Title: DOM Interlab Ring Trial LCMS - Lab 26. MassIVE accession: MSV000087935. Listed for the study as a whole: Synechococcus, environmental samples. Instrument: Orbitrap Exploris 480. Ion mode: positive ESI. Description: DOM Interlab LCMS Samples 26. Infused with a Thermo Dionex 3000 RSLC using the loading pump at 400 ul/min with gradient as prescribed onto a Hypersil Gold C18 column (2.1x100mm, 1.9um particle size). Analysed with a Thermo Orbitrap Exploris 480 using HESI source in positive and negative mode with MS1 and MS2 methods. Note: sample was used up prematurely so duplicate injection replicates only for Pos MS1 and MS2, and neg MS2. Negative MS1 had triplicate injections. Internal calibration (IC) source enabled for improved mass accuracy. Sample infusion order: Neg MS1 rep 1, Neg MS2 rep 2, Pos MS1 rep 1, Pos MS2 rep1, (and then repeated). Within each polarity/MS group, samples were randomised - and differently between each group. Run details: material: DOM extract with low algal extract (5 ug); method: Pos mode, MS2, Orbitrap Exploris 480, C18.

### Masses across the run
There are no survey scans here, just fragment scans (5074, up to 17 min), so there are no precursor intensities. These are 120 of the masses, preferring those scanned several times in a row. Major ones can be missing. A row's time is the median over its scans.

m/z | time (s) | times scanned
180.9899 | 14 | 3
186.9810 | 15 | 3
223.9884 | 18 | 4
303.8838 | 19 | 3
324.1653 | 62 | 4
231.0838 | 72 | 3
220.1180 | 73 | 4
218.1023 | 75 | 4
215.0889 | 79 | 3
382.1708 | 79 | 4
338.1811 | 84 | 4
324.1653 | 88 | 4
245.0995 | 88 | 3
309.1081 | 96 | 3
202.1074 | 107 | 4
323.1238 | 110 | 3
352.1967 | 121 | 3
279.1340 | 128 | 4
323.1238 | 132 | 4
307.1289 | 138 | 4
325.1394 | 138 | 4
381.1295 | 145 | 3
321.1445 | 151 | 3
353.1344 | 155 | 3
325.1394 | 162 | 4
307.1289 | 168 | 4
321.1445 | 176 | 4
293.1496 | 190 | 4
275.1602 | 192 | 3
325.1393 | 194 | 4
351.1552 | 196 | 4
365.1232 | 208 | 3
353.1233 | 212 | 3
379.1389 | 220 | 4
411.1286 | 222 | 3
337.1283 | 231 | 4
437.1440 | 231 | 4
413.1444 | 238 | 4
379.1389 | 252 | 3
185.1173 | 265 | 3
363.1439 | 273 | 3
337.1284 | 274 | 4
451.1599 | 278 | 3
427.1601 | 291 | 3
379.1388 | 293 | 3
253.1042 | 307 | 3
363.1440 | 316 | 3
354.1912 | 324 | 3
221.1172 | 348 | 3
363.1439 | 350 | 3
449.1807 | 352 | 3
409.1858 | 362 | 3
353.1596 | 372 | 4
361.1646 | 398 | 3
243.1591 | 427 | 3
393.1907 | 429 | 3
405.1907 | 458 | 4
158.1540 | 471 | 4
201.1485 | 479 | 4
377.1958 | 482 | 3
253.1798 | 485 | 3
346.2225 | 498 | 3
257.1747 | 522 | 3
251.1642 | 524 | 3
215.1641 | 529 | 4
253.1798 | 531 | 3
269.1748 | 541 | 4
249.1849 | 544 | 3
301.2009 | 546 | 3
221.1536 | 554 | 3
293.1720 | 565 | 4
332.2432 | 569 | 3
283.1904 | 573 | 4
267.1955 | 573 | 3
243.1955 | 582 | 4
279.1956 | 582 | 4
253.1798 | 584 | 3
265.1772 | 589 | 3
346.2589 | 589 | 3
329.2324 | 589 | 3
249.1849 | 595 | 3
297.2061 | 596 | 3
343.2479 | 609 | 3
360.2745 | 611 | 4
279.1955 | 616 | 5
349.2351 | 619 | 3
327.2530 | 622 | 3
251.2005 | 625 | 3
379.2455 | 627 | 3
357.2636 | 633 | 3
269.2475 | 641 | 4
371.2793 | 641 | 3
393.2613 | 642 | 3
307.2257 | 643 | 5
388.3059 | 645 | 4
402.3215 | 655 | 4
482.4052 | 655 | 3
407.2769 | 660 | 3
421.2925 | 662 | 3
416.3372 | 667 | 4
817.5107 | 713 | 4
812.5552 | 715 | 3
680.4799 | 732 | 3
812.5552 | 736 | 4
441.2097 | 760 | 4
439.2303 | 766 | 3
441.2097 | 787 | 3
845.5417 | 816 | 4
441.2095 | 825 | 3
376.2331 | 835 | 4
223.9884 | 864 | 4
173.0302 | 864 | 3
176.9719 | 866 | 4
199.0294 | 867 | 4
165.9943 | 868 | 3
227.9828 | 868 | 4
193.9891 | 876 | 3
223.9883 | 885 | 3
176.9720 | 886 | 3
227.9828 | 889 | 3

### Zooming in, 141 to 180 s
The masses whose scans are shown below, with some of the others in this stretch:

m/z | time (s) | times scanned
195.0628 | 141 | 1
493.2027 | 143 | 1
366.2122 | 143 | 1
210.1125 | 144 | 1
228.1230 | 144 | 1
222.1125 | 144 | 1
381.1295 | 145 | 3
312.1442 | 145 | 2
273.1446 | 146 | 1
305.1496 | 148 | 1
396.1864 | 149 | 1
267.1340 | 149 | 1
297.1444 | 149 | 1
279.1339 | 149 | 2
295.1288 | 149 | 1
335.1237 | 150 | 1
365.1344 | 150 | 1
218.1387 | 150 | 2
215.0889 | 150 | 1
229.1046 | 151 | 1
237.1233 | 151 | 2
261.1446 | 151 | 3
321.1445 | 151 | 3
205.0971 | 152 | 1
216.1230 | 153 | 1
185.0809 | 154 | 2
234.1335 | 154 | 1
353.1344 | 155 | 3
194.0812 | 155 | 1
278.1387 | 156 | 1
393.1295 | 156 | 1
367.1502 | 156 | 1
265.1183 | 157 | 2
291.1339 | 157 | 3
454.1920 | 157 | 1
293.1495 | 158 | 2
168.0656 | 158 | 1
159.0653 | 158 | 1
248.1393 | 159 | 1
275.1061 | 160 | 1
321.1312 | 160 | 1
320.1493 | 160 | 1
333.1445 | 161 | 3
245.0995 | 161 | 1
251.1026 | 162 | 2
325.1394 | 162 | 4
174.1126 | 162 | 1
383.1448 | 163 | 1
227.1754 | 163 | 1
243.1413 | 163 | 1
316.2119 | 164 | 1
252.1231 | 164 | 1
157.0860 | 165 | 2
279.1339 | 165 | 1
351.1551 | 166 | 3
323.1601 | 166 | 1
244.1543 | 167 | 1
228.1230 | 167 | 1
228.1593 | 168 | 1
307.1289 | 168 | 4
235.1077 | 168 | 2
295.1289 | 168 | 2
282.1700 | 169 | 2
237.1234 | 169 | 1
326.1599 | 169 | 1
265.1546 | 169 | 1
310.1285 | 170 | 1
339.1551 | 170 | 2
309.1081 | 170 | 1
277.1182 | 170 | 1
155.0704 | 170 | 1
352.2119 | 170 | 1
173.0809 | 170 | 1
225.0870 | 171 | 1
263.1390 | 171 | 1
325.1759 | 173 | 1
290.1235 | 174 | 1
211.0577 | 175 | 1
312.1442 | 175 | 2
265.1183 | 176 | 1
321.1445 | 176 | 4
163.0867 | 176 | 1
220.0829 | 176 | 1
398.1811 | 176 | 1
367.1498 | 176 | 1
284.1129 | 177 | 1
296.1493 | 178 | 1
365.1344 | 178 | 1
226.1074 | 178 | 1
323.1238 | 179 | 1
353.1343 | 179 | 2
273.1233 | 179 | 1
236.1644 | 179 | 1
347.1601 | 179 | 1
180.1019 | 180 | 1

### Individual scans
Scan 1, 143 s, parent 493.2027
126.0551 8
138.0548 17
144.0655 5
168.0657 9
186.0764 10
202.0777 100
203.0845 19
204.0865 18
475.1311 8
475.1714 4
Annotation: Ion C20H33N2O12+, likely [M+H]+ of C20H32N2O12; structure open. Confidence 0.86. Class: Organooxygen compounds. This scan alone may not settle the call.
Assigned peaks: 204.0865: C8H14NO5+; 186.0764: C8H12NO4+; 168.0657: C8H10NO3+; 144.0655: C6H10NO3+; 138.0548: C7H8NO2+; 126.0551: C6H8NO2+

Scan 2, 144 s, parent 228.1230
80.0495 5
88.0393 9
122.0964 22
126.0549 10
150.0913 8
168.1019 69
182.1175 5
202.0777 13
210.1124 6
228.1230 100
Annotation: Ion C11H18NO4+, likely [M+H]+ of C11H17NO4; structure open. Confidence 0.71. Class: Carboxylic acids and derivatives.
Assigned peaks: 228.1230: C11H18NO4+ (precursor); 210.1124: C11H16NO3+ (loss of H2O); 182.1175: C10H16NO2+ (loss of CH2O2); 168.1019: C9H14NO2+ (loss of C2H4O2); 150.0913: C9H12NO+ (loss of C2H6O3); 126.0549: C6H8NO2+ (loss of C5H10O2); 122.0964: C8H12N+ (loss of C3H6O4); 88.0393: C3H6NO2+ (loss of C8H12O2); 80.0495: C5H6N+ (loss of C6H12O4)

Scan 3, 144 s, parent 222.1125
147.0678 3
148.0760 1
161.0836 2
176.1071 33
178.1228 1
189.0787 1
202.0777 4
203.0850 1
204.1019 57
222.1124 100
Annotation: Ion C12H16NO3+, likely [M+H]+ of C12H15NO3; structure open. Confidence 0.92.
Assigned peaks: 222.1124: C12H16NO3+ (precursor); 204.1019: C12H14NO2+ (loss of H2O); 176.1071: C11H14NO+ (loss of CH2O2)

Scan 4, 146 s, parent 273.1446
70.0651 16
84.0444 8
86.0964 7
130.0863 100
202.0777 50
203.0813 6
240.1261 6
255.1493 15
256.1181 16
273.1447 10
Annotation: Ion C12H21N2O5+, likely [M+H]+ of C12H20N2O5; structure open. Confidence 0.95.
Structure candidates for C12H20N2O5 [M+H]+, most likely first: COC(=O)C(N)CCC(=O)N1CCCC1C(=O)OC (in silico), p=0.10; something else, p=0.90
Assigned peaks: 273.1447: C12H21N2O5+ (precursor); 256.1181: C12H18NO5+ (loss of NH3); 130.0863: C6H12NO2+ (loss of C6H9NO3); 86.0964: C5H12N+ (loss of C7H9NO5); 84.0444: C4H6NO+ (loss of C8H15NO4); 70.0651: C4H8N+

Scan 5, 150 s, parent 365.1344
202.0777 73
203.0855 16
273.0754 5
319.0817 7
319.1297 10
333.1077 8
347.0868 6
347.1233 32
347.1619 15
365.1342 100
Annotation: Ion C17H21N2O7+; neutral C17H20N2O7, RDBE 9; structure open.
Assigned peaks: 365.1342: C17H21N2O7+ (precursor); 347.1233: C17H19N2O6+ (loss of H2O); 333.1077: C16H17N2O6+ (loss of CH4O); 319.1297: C16H19N2O5+ (loss of CH2O2); 319.0817: C16H15O7+ (loss of CH6N2); 273.0754: C15H13O5+ (loss of C2H8N2O2)

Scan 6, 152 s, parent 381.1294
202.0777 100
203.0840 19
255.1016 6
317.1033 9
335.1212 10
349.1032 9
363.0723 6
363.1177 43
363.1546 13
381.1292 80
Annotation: Formula candidates: C17H21N2O8+, score 0.97. The first would be C17H20N2O8 as [M+H]+. If C17H21N2O8+: fragment formulas: 363.1177 C17H19N2O7+, 349.1032 C16H17N2O7+, 255.1016 C16H15O3+. Mass differences fit H2O to 363.1177.

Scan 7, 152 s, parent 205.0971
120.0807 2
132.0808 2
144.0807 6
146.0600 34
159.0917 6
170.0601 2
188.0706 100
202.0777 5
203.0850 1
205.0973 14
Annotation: Neutral formula C11H12N2O2 ([M+H]+); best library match Tryptophan, SMILES c1ccc2c(CC(N)C(=O)O)c[nH]c2c1. Ambiguous: O=C(O)CNCc1c[nH]c2ccccc12 fits too.
Assigned peaks: 205.0973: C11H13N2O2+ (precursor); 188.0706: C11H10NO2+ (loss of NH3); 170.0601: C11H8NO+ (loss of H2O + NH3); 159.0917: C10H11N2+ (loss of CH2O2); 146.0600: C9H8NO+ (loss of C2H5NO); 144.0807: C10H10N+ (loss of CH3NO2); 132.0808: C9H10N+ (loss of C2H3NO2)

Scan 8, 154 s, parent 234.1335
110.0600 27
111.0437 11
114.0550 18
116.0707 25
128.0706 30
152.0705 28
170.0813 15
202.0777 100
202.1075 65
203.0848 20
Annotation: Ion C10H20NO5+, likely [M+H]+ of C10H19NO5; structure open. Confidence 0.91.
Assigned peaks: 202.1075: C9H16NO4+ (loss of CH4O); 170.0813: C8H12NO3+; 152.0705: C8H10NO2+; 128.0706: C6H10NO2+ (loss of C4H10O3); 116.0707: C5H10NO2+ (loss of C5H10O3); 114.0550: C5H8NO2+ (loss of C5H12O3); 111.0437: C6H7O2+; 110.0600: C6H8NO+

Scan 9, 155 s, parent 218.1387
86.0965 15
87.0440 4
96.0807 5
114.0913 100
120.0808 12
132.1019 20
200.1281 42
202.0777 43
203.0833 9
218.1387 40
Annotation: Composition C10H20NO4+; not identified further. Confidence 1.00.
Assigned peaks: 218.1387: C10H20NO4+ (precursor); 200.1281: C10H18NO3+ (loss of H2O); 132.1019: C6H14NO2+ (loss of C4H6O2); 120.0808: C8H10N+; 114.0913: C6H12NO+ (loss of C4H8O3); 96.0807: C6H10N+ (loss of C4H10O4); 87.0440: C4H7O2+ (loss of C6H13NO2); 86.0965: C5H12N+ (loss of C5H8O4)

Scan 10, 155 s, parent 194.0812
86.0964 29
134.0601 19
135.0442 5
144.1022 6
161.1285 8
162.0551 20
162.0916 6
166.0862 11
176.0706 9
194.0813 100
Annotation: Composition C10H12NO3+; not identified further. Confidence 0.99.
Assigned peaks: 194.0813: C10H12NO3+ (precursor); 176.0706: C10H10NO2+ (loss of H2O); 166.0862: C9H12NO2+ (loss of CO); 162.0551: C9H8NO2+ (loss of CH4O); 135.0442: C8H7O2+ (loss of C2H5NO); 134.0601: C8H8NO+ (loss of C2H4O2)

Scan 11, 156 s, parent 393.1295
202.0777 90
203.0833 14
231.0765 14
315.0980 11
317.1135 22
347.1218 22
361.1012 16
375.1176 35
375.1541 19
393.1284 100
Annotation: Best formula C18H20N2O8 as [M+H]+; not identified further.
Assigned peaks: 393.1284: C18H21N2O8+ (precursor); 375.1176: C18H19N2O7+ (loss of H2O); 317.1135: C16H17N2O5+ (loss of C2H4O3); 315.0980: C16H15N2O5+ (loss of C2H6O3); 231.0765: C12H11N2O3+ (loss of C6H10O5)

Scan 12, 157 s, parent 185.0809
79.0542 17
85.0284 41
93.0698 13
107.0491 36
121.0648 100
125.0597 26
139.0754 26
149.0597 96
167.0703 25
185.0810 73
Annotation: Composition C9H13O4+; not identified further. Confidence 1.00.
Assigned peaks: 185.0810: C9H13O4+ (precursor); 167.0703: C9H11O3+ (loss of H2O); 149.0597: C9H9O2+ (loss of 2 H2O); 139.0754: C8H11O2+ (loss of CH2O2); 125.0597: C7H9O2+ (loss of C2H4O2); 121.0648: C8H9O+ (loss of CH2O2 + H2O); 107.0491: C7H7O+ (loss of C2H6O3); 93.0698: C7H9+ (loss of C2H4O4); 85.0284: C4H5O2+ (loss of C5H8O2); 79.0542: C6H7+ (loss of C3H6O4)

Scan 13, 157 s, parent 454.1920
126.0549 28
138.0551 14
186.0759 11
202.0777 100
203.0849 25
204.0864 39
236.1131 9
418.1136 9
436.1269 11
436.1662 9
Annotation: Ion C18H32NO12+, likely [M+H]+ of C18H31NO12; structure open. Confidence 0.94.
Assigned peaks: 236.1131: C9H18NO6+; 204.0864: C8H14NO5+; 186.0759: C8H12NO4+; 138.0551: C7H8NO2+; 126.0549: C6H8NO2+

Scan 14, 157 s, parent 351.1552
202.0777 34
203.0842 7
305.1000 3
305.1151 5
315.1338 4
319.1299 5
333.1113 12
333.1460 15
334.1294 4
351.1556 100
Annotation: Composition C17H23N2O6+; not identified further. This scan alone may not settle the call.

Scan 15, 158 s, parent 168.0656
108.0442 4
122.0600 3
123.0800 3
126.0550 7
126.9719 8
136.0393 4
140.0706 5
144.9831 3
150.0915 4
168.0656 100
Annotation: Composition C8H10NO3+; not identified further. Confidence 0.93.
Assigned peaks: 168.0656: C8H10NO3+ (precursor); 140.0706: C7H10NO2+ (loss of CO); 136.0393: C7H6NO2+ (loss of CH4O); 126.0550: C6H8NO2+ (loss of C2H2O); 122.0600: C7H8NO+ (loss of CH2O2); 108.0442: C6H6NO+ (loss of C2H4O2)

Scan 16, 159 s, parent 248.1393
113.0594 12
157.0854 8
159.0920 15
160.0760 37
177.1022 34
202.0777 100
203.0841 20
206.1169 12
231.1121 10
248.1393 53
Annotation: Ion formula probably C13H18N3O2+. Another ion of the same compound would help confirm this. Confidence 0.70.
Assigned peaks: 248.1393: C13H18N3O2+ (precursor); 231.1121: C13H15N2O2+ (loss of NH3); 206.1169: C12H16NO2+ (loss of CH2N2); 177.1022: C10H13N2O+ (loss of C3H5NO); 160.0760: C10H10NO+ (loss of C3H8N2O); 159.0920: C10H11N2+ (loss of C3H7NO2); 113.0594: C6H9O2+ (loss of C7H9N3)

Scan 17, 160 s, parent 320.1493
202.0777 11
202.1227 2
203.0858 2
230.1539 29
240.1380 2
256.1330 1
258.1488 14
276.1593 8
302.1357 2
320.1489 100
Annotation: Composition C17H22NO5+; not identified further. Confidence 0.98.
Assigned peaks: 320.1489: C17H22NO5+ (precursor); 276.1593: C16H22NO3+ (loss of CO2); 258.1488: C16H20NO2+ (loss of CH2O3); 240.1380: C16H18NO+ (loss of CH4O4); 230.1539: C15H20NO+ (loss of C2H2O4); 202.1227: C13H16NO+ (loss of C4H6O4)

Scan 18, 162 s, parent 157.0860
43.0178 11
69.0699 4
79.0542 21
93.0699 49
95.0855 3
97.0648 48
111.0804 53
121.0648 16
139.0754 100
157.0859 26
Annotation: Composition C8H13O3+; not identified further. Confidence 1.00.
Assigned peaks: 157.0859: C8H13O3+ (precursor); 139.0754: C8H11O2+ (loss of H2O); 121.0648: C8H9O+ (loss of 2 H2O); 111.0804: C7H11O+ (loss of CH2O2); 97.0648: C6H9O+ (loss of C2H4O2); 93.0699: C7H9+ (loss of CH2O2 + H2O); 79.0542: C6H7+ (loss of C2H6O3); 69.0699: C5H9+ (loss of C3H4O3); 43.0178: C2H3O+ (loss of C6H10O2)

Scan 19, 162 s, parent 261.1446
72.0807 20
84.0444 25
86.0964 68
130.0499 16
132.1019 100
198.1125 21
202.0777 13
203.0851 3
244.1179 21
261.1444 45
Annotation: Putatively gamma-Glutamylleucine (C11H20N2O5, [M+H]+): CC(C)CC(N=C(O)CCC(N)C(=O)O)C(=O)O A positional isomer or stereoisomer could give the same spectrum.
Assigned peaks: 261.1444: C11H21N2O5+ (precursor); 244.1179: C11H18NO5+ (loss of NH3); 198.1125: C10H16NO3+ (loss of CH5NO2); 132.1019: C6H14NO2+ (loss of C5H7NO3); 130.0499: C5H8NO3+ (loss of C6H13NO2); 86.0964: C5H12N+ (loss of C6H9NO5); 84.0444: C4H6NO+ (loss of C7H15NO4)

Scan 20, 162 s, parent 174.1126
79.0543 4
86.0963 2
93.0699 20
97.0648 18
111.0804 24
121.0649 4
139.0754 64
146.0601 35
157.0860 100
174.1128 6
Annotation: Ion C8H16NO3+, likely [M+NH4]+ of C8H12O3; structure open. Confidence 0.93.
Assigned peaks: 174.1128: C8H16NO3+ (precursor); 157.0860: C8H13O3+ (loss of NH3); 139.0754: C8H11O2+ (loss of H2O + NH3); 111.0804: C7H11O+ (loss of CH5NO2); 97.0648: C6H9O+ (loss of C2H7NO2); 93.0699: C7H9+

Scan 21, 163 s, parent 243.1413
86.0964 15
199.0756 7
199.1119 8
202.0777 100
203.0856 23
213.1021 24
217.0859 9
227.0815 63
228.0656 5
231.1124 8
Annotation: Fragments with one fitting formula: 86.0964 C5H12N+.

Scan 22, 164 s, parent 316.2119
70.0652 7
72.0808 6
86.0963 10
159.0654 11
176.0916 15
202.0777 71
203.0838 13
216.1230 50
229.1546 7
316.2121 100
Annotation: Ion C16H30NO5+, likely [M+H]+ of C16H29NO5; structure open. Confidence 0.74.
Structure candidates for C16H29NO5 [M+H]+, most likely first: COC(=O)CCC(=O)OCCN1C(C)(C)CC(O)CC1(C)C, p=0.45; C=C(CC(=O)OC)OOCCN1C(C)(C)CC(O)CC1(C)C, p=0.05; something else, p=0.50
Assigned peaks: 316.2121: C16H30NO5+ (precursor); 216.1230: C10H18NO4+ (loss of C6H12O); 176.0916: C7H14NO4+ (loss of C9H16O); 159.0654: C7H11O4+ (loss of C9H19NO); 86.0963: C5H12N+; 72.0808: C4H10N+; 70.0652: C4H8N+

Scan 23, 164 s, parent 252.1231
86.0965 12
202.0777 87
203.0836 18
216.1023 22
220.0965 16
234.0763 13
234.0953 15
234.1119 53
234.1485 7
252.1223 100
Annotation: Ion C13H18NO4+, likely [M+H]+ of C13H17NO4; structure open.

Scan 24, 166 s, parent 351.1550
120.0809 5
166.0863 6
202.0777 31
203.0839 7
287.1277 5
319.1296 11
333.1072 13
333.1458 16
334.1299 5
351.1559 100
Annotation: Composition C17H23N2O6+; not identified further. Confidence 0.99.
Assigned peaks: 351.1559: C17H23N2O6+ (precursor); 319.1296: C16H19N2O5+ (loss of CH4O); 166.0863: C9H12NO2+ (loss of C8H11NO4); 120.0809: C8H10N+

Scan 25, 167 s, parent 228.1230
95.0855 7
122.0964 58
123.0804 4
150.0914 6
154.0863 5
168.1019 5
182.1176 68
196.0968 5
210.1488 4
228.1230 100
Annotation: Ion C11H18NO4+, likely [M+H]+ of C11H17NO4; structure open. Confidence 0.91.
Structure candidates for C11H17NO4 [M+H]+, most likely first: C=C(C)C1CNC(C(=O)O)C1CC(=O)OC (in silico), p=0.15; something else, p=0.85
Assigned peaks: 228.1230: C11H18NO4+ (precursor); 196.0968: C10H14NO3+ (loss of CH4O); 182.1176: C10H16NO2+ (loss of CH2O2); 168.1019: C9H14NO2+ (loss of C2H4O2); 154.0863: C8H12NO2+ (loss of C3H6O2); 150.0914: C9H12NO+ (loss of C2H6O3); 122.0964: C8H12N+ (loss of C3H6O4); 95.0855: C7H11+ (loss of C4H7NO4)

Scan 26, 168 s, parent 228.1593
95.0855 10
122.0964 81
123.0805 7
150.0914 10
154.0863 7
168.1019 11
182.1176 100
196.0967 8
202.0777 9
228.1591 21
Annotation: Ion C12H22NO3+, likely [M+H]+ of C12H21NO3; structure open. Confidence 0.82.
Assigned peaks: 228.1591: C12H22NO3+ (precursor); 182.1176: C10H16NO2+ (loss of C2H6O); 168.1019: C9H14NO2+ (loss of C3H8O); 154.0863: C8H12NO2+ (loss of C4H10O); 150.0914: C9H12NO+; 122.0964: C8H12N+ (loss of C4H10O3); 95.0855: C7H11+ (loss of C5H11NO3)

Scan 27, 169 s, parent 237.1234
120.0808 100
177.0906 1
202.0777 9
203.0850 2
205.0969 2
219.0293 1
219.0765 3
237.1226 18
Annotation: Ion C12H17N2O3+, likely [M+H]+ of C12H16N2O3; structure open. Confidence 0.95.
Assigned peaks: 237.1226: C12H17N2O3+ (precursor); 120.0808: C8H10N+ (loss of C4H7NO3)

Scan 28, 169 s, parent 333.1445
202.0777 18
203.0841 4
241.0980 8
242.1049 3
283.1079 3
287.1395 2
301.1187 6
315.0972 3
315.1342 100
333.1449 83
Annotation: Composition C17H21N2O5+; not identified further. Confidence 1.00.
Assigned peaks: 333.1449: C17H21N2O5+ (precursor); 315.1342: C17H19N2O4+ (loss of H2O); 301.1187: C16H17N2O4+ (loss of CH4O); 241.0980: C14H13N2O2+ (loss of C3H8O3)

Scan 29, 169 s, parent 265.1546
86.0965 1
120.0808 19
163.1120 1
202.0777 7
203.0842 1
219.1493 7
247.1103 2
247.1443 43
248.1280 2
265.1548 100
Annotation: Ion C14H21N2O3+, likely [M+H]+ of C14H20N2O3; structure open. Confidence 0.94.
Assigned peaks: 265.1548: C14H21N2O3+ (precursor); 247.1443: C14H19N2O2+ (loss of H2O); 219.1493: C13H19N2O+ (loss of CH2O2); 120.0808: C8H10N+ (loss of C6H11NO3)

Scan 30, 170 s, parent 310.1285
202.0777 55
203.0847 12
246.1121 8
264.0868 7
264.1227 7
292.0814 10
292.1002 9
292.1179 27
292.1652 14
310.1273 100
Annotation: Ion C15H20NO6+, likely [M+H]+ of C15H19NO6; structure open.

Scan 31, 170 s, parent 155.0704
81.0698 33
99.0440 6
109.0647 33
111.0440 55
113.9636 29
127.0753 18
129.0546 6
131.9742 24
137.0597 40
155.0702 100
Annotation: Composition C8H11O3+; not identified further. Confidence 1.00.
Assigned peaks: 155.0702: C8H11O3+ (precursor); 137.0597: C8H9O2+ (loss of H2O); 129.0546: C6H9O3+ (loss of C2H2); 127.0753: C7H11O2+ (loss of CO); 111.0440: C6H7O2+ (loss of C2H4O); 109.0647: C7H9O+ (loss of CH2O2); 99.0440: C5H7O2+ (loss of C3H4O); 81.0698: C6H9+ (loss of C2H2O3)

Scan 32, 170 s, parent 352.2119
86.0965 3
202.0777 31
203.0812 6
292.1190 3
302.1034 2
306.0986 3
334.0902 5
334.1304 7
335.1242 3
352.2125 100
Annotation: Fragments with one fitting formula: 86.0965 C5H12N+.

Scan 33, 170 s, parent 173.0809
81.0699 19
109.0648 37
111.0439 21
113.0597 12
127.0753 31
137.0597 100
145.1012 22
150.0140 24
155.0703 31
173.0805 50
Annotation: Composition C8H13O4+; not identified further. Confidence 1.00.
Assigned peaks: 173.0805: C8H13O4+ (precursor); 155.0703: C8H11O3+ (loss of H2O); 137.0597: C8H9O2+ (loss of 2 H2O); 127.0753: C7H11O2+ (loss of CH2O2); 113.0597: C6H9O2+ (loss of C2H4O2); 111.0439: C6H7O2+ (loss of C2H6O2); 109.0648: C7H9O+ (loss of CH2O2 + H2O); 81.0699: C6H9+ (loss of C2H4O4)

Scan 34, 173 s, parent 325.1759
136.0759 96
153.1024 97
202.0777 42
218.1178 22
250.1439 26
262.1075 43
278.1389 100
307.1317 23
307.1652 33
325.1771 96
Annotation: Composition C16H25N2O5+; not identified further. Confidence 0.98.
Assigned peaks: 325.1771: C16H25N2O5+ (precursor); 307.1652: C16H23N2O4+ (loss of H2O); 278.1389: C15H20NO4+ (loss of CH5NO); 262.1075: C14H16NO4+; 250.1439: C14H20NO3+ (loss of C2H5NO2); 218.1178: C13H16NO2+ (loss of C3H9NO3); 153.1024: C8H13N2O+ (loss of C8H12O4); 136.0759: C8H10NO+ (loss of C8H15NO4)

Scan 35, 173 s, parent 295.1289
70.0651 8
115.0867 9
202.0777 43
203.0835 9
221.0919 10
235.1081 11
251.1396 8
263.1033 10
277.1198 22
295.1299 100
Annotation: Ion C14H19N2O5+, likely [M+H]+ of C14H18N2O5; structure open.

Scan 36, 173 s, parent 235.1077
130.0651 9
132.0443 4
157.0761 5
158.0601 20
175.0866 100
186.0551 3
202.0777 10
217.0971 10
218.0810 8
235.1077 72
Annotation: Composition C12H15N2O3+; not identified further. Confidence 1.00.
Assigned peaks: 235.1077: C12H15N2O3+ (precursor); 218.0810: C12H12NO3+ (loss of NH3); 217.0971: C12H13N2O2+ (loss of H2O); 175.0866: C10H11N2O+ (loss of C2H4O2); 158.0601: C10H8NO+ (loss of C2H7NO2); 157.0761: C10H9N2+ (loss of C2H6O3); 132.0443: C8H6NO+ (loss of C4H9NO2); 130.0651: C9H8N+ (loss of C3H7NO3)

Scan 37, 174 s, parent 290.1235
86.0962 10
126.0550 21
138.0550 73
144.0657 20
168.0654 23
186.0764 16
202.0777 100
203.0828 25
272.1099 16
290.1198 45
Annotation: Ion C12H20NO7+, likely [M+H]+ of C12H19NO7; structure open. Confidence 0.74.
Structure candidates for C12H19NO7 [M+H]+, most likely first: CC(=O)N(C(=O)C1CC1)C1C(O)OC(CO)C(O)C1O (in silico), p=0.09; C=C(C)C(=O)OC1OC(CO)C(O)C(O)C1NC(C)=O, p=0.07; C=C(C)C(=O)OCC1OC(O)C(NC(C)=O)C(O)C1O, p=0.04; something else, p=0.80
Assigned peaks: 186.0764: C8H12NO4+ (loss of C4H8O3); 168.0654: C8H10NO3+ (loss of C4H10O4); 144.0657: C6H10NO3+ (loss of C6H10O4); 138.0550: C7H8NO2+ (loss of C5H12O5); 126.0550: C6H8NO2+ (loss of C6H12O5); 86.0962: C5H12N+

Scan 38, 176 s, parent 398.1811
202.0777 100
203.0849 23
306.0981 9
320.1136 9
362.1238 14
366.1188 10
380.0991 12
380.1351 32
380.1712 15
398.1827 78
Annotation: Ion formula probably C19H28NO8+. Confidence 0.54.
Assigned peaks: 398.1827: C19H28NO8+ (precursor); 380.1712: C19H26NO7+ (loss of H2O); 320.1136: C16H18NO6+

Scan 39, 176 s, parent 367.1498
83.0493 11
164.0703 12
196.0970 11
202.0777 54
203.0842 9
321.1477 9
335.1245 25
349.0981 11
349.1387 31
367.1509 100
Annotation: Formula only (level 4): C17H22N2O7, [M+H]+.
Assigned peaks: 367.1509: C17H23N2O7+ (precursor); 349.1387: C17H21N2O6+ (loss of H2O); 335.1245: C16H19N2O6+ (loss of CH4O); 196.0970: C10H14NO3+ (loss of C7H9NO4); 164.0703: C9H10NO2+; 83.0493: C5H7O+

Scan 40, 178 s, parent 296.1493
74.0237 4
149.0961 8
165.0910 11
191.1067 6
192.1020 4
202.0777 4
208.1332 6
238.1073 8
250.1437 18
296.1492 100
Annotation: Ion C15H22NO5+, likely [M+H]+ of C15H21NO5; structure open. Confidence 0.87.
Assigned peaks: 296.1492: C15H22NO5+ (precursor); 250.1437: C14H20NO3+ (loss of CH2O2); 238.1073: C12H16NO4+ (loss of C3H6O); 208.1332: C12H18NO2+ (loss of C3H4O3); 192.1020: C11H14NO2+ (loss of C4H8O3); 191.1067: C12H15O2+ (loss of C3H7NO3); 165.0910: C10H13O2+ (loss of C5H9NO3); 149.0961: C10H13O+ (loss of C5H9NO4); 74.0237: C2H4NO2+

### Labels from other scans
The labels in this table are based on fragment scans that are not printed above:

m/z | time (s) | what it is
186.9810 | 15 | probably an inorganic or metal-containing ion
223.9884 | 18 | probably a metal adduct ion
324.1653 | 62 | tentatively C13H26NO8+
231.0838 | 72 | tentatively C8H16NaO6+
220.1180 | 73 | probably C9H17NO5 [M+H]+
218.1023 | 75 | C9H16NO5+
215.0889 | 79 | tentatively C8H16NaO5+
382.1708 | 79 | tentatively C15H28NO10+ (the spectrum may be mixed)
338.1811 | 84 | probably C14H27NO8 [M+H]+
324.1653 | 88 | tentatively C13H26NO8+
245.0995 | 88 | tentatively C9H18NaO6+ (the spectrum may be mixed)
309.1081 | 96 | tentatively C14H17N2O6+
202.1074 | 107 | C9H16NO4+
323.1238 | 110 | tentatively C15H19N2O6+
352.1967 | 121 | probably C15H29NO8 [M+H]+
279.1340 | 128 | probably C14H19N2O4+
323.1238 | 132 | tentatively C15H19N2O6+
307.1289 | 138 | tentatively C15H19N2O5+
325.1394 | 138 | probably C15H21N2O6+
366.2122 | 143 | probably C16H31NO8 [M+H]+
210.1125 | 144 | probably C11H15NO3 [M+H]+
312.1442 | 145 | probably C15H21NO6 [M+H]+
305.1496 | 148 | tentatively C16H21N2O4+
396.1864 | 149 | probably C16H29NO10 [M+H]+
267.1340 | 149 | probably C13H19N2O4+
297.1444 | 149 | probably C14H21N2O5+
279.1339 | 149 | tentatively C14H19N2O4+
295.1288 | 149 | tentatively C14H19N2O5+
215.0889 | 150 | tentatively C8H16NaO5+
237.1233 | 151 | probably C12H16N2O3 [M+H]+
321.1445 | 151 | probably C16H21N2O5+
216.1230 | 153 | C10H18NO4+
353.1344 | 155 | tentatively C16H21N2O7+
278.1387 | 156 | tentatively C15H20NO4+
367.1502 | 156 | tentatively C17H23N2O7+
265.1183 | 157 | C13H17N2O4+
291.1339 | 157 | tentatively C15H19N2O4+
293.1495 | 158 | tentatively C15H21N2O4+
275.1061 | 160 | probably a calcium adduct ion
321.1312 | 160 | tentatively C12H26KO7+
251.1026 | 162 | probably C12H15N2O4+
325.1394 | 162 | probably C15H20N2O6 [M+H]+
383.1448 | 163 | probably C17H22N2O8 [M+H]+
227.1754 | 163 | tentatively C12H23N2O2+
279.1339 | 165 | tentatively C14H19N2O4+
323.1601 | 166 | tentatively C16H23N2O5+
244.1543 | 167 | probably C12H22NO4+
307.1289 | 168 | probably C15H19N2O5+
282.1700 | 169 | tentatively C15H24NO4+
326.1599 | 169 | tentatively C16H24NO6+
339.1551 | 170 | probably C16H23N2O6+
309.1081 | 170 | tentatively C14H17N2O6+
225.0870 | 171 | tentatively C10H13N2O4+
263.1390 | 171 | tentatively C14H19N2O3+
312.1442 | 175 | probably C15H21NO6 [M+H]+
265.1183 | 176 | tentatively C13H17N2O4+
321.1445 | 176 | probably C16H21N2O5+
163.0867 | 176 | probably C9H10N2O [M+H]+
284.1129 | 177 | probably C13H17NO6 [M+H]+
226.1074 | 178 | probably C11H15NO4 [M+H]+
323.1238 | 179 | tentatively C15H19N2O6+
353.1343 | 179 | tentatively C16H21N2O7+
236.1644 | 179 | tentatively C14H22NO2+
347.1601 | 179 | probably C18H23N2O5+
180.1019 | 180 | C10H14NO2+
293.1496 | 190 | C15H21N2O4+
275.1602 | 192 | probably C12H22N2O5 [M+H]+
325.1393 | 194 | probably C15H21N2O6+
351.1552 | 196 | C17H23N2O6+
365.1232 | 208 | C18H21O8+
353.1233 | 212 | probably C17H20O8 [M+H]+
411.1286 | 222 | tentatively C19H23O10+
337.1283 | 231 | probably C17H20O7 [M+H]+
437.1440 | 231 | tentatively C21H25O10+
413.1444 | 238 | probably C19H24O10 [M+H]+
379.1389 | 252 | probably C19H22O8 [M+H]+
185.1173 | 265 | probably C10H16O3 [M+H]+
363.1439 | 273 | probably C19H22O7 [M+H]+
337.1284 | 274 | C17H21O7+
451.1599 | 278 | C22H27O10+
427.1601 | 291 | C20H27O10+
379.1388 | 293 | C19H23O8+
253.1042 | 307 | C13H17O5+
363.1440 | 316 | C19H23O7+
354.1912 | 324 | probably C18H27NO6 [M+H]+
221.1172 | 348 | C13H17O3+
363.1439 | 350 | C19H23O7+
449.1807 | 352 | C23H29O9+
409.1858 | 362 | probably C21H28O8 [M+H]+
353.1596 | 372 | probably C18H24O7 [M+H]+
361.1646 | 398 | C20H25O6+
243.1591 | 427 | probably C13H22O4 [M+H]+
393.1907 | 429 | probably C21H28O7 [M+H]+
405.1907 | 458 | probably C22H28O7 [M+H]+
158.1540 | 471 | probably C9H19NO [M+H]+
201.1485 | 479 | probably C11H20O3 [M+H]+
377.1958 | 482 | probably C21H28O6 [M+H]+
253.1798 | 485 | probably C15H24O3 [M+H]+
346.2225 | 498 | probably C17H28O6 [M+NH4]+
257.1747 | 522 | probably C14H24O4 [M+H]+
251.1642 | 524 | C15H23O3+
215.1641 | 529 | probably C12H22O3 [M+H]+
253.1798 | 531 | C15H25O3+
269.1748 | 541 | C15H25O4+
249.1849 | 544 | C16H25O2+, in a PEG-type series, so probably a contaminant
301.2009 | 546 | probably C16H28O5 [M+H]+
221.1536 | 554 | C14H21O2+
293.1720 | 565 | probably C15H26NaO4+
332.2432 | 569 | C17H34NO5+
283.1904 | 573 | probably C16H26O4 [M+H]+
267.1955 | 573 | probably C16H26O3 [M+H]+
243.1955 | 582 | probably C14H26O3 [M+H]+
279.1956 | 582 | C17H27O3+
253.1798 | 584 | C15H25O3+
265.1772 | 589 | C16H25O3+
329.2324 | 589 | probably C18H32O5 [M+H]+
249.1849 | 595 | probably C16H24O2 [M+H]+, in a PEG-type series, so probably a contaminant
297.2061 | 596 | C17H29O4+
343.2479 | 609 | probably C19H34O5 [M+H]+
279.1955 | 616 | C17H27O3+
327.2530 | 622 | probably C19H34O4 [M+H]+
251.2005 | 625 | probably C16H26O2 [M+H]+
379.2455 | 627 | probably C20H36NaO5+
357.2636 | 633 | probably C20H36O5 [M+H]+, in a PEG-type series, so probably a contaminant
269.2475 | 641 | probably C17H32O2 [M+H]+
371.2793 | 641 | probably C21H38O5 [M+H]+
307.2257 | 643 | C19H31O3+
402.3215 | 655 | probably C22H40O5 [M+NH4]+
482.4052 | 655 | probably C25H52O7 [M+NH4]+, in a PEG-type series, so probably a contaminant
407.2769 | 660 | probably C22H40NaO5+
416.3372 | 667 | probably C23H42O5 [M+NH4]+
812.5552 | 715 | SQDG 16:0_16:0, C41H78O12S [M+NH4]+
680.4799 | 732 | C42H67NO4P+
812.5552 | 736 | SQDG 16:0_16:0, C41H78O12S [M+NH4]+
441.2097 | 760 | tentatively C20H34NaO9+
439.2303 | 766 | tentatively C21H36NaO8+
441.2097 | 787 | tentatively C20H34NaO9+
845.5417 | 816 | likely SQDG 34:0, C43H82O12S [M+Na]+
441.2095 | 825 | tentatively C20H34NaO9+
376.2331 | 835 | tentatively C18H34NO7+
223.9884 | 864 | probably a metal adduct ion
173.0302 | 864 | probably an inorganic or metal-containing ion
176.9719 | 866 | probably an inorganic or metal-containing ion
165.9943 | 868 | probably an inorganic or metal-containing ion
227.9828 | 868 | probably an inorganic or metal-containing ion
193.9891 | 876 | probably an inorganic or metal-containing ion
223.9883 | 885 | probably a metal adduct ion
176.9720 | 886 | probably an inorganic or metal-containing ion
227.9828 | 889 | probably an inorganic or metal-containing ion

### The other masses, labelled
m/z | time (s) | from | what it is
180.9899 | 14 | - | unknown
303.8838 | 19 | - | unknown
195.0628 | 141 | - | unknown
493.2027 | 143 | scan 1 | probably C20H32N2O12 [M+H]+
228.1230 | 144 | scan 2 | probably C11H17NO4 [M+H]+
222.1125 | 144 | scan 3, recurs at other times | probably C12H15NO3 [M+H]+ (perhaps background, or a peak's tail)
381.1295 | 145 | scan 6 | unknown
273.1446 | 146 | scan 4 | probably C12H20N2O5 [M+H]+
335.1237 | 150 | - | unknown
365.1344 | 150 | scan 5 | C17H21N2O7+
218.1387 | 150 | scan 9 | C10H20NO4+
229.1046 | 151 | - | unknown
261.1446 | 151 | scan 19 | putatively gamma-Glutamylleucine or an isomer, C11H20N2O5 [M+H]+
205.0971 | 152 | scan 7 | putatively Tryptophan or an isomer, C11H12N2O2 [M+H]+
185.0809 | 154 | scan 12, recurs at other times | C9H13O4+ (perhaps background, or a peak's tail)
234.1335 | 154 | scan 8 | probably C10H19NO5 [M+H]+
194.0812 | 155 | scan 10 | C10H12NO3+
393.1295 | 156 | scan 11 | probably C18H20N2O8 [M+H]+
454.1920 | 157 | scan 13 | probably C18H31NO12 [M+H]+
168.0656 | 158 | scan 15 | C8H10NO3+
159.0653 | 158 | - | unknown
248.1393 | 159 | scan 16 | tentatively C13H18N3O2+
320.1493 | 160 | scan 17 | C17H22NO5+
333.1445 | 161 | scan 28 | C17H21N2O5+
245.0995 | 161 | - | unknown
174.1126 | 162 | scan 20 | probably C8H12O3 [M+NH4]+
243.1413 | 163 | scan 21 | unknown
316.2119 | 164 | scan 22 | probably C16H29NO5 [M+H]+
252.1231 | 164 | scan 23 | probably C13H17NO4 [M+H]+
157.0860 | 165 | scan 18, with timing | probably [M+H]+ of the molecule that gives 174.1126 (C8H12O3)
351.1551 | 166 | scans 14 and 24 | probably C17H23N2O6+
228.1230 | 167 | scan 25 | probably C11H17NO4 [M+H]+
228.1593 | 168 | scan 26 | probably C12H21NO3 [M+H]+
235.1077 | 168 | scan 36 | C12H15N2O3+
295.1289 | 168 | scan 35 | probably C14H18N2O5 [M+H]+
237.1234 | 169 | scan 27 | probably C12H16N2O3 [M+H]+
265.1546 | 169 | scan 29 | probably C14H20N2O3 [M+H]+
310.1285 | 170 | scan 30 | probably C15H19NO6 [M+H]+
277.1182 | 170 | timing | probably [M+H-H2O]+ of the molecule that gives 295.1289 (C14H18N2O5)
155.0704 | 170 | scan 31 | C8H11O3+
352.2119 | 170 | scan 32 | unknown
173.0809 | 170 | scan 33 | C8H13O4+
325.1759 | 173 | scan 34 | C16H25N2O5+
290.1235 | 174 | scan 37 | probably C12H19NO7 [M+H]+
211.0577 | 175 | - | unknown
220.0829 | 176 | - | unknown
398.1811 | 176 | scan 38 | tentatively C19H28NO8+
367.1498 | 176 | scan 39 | probably C17H22N2O7 [M+H]+
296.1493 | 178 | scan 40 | probably C15H21NO5 [M+H]+
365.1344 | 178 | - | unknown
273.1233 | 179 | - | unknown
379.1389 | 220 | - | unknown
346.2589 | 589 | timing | probably [M+NH4]+ of the molecule that gives 329.2324 (C18H32O5)
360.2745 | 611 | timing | probably [M+NH4]+ of the molecule that gives 343.2479 (C19H34O5)
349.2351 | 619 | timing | probably [M+Na]+ of the molecule that gives 327.2530 (C19H34O4)
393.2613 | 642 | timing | probably [M+Na]+ of the molecule that gives 371.2793 (C21H38O5)
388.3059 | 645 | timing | probably [M+NH4]+ of the molecule that gives 371.2793 (C21H38O5)
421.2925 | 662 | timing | probably [M+Na]+ of the molecule that gives 416.3372 (C23H42O5)
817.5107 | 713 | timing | probably [M+Na]+ of the molecule that gives 812.5552 (SQDG 16:0_16:0)
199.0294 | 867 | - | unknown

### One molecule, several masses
- At 162 s, 2 masses probably come from one molecule, C8H12O3: 174.1126 [M+NH4]+ and 157.0860 [M+H]+.
- At 168 s, 2 masses probably come from one molecule, C14H18N2O5: 295.1289 [M+H]+ and 277.1182 [M+H-H2O]+.
- At 589 s, 2 masses probably come from one molecule, C18H32O5: 329.2324 [M+H]+ and 346.2589 [M+NH4]+.
- At 609 s, 2 masses probably come from one molecule, C19H34O5: 343.2479 [M+H]+ and 360.2745 [M+NH4]+.
- At 622 s, 2 masses probably come from one molecule, C19H34O4: 327.2530 [M+H]+ and 349.2351 [M+Na]+.
- At 641 s, 3 masses probably come from one molecule, C21H38O5: 371.2793 [M+H]+, 393.2613 [M+Na]+ and 388.3059 [M+NH4]+.
- At 667 s, 2 masses probably come from one molecule, C23H42O5: 416.3372 [M+NH4]+ and 421.2925 [M+Na]+.
- At 715 s, 2 masses probably come from one molecule, SQDG 16:0_16:0 (C41H78O12S): 812.5552 [M+NH4]+ and 817.5107 [M+Na]+.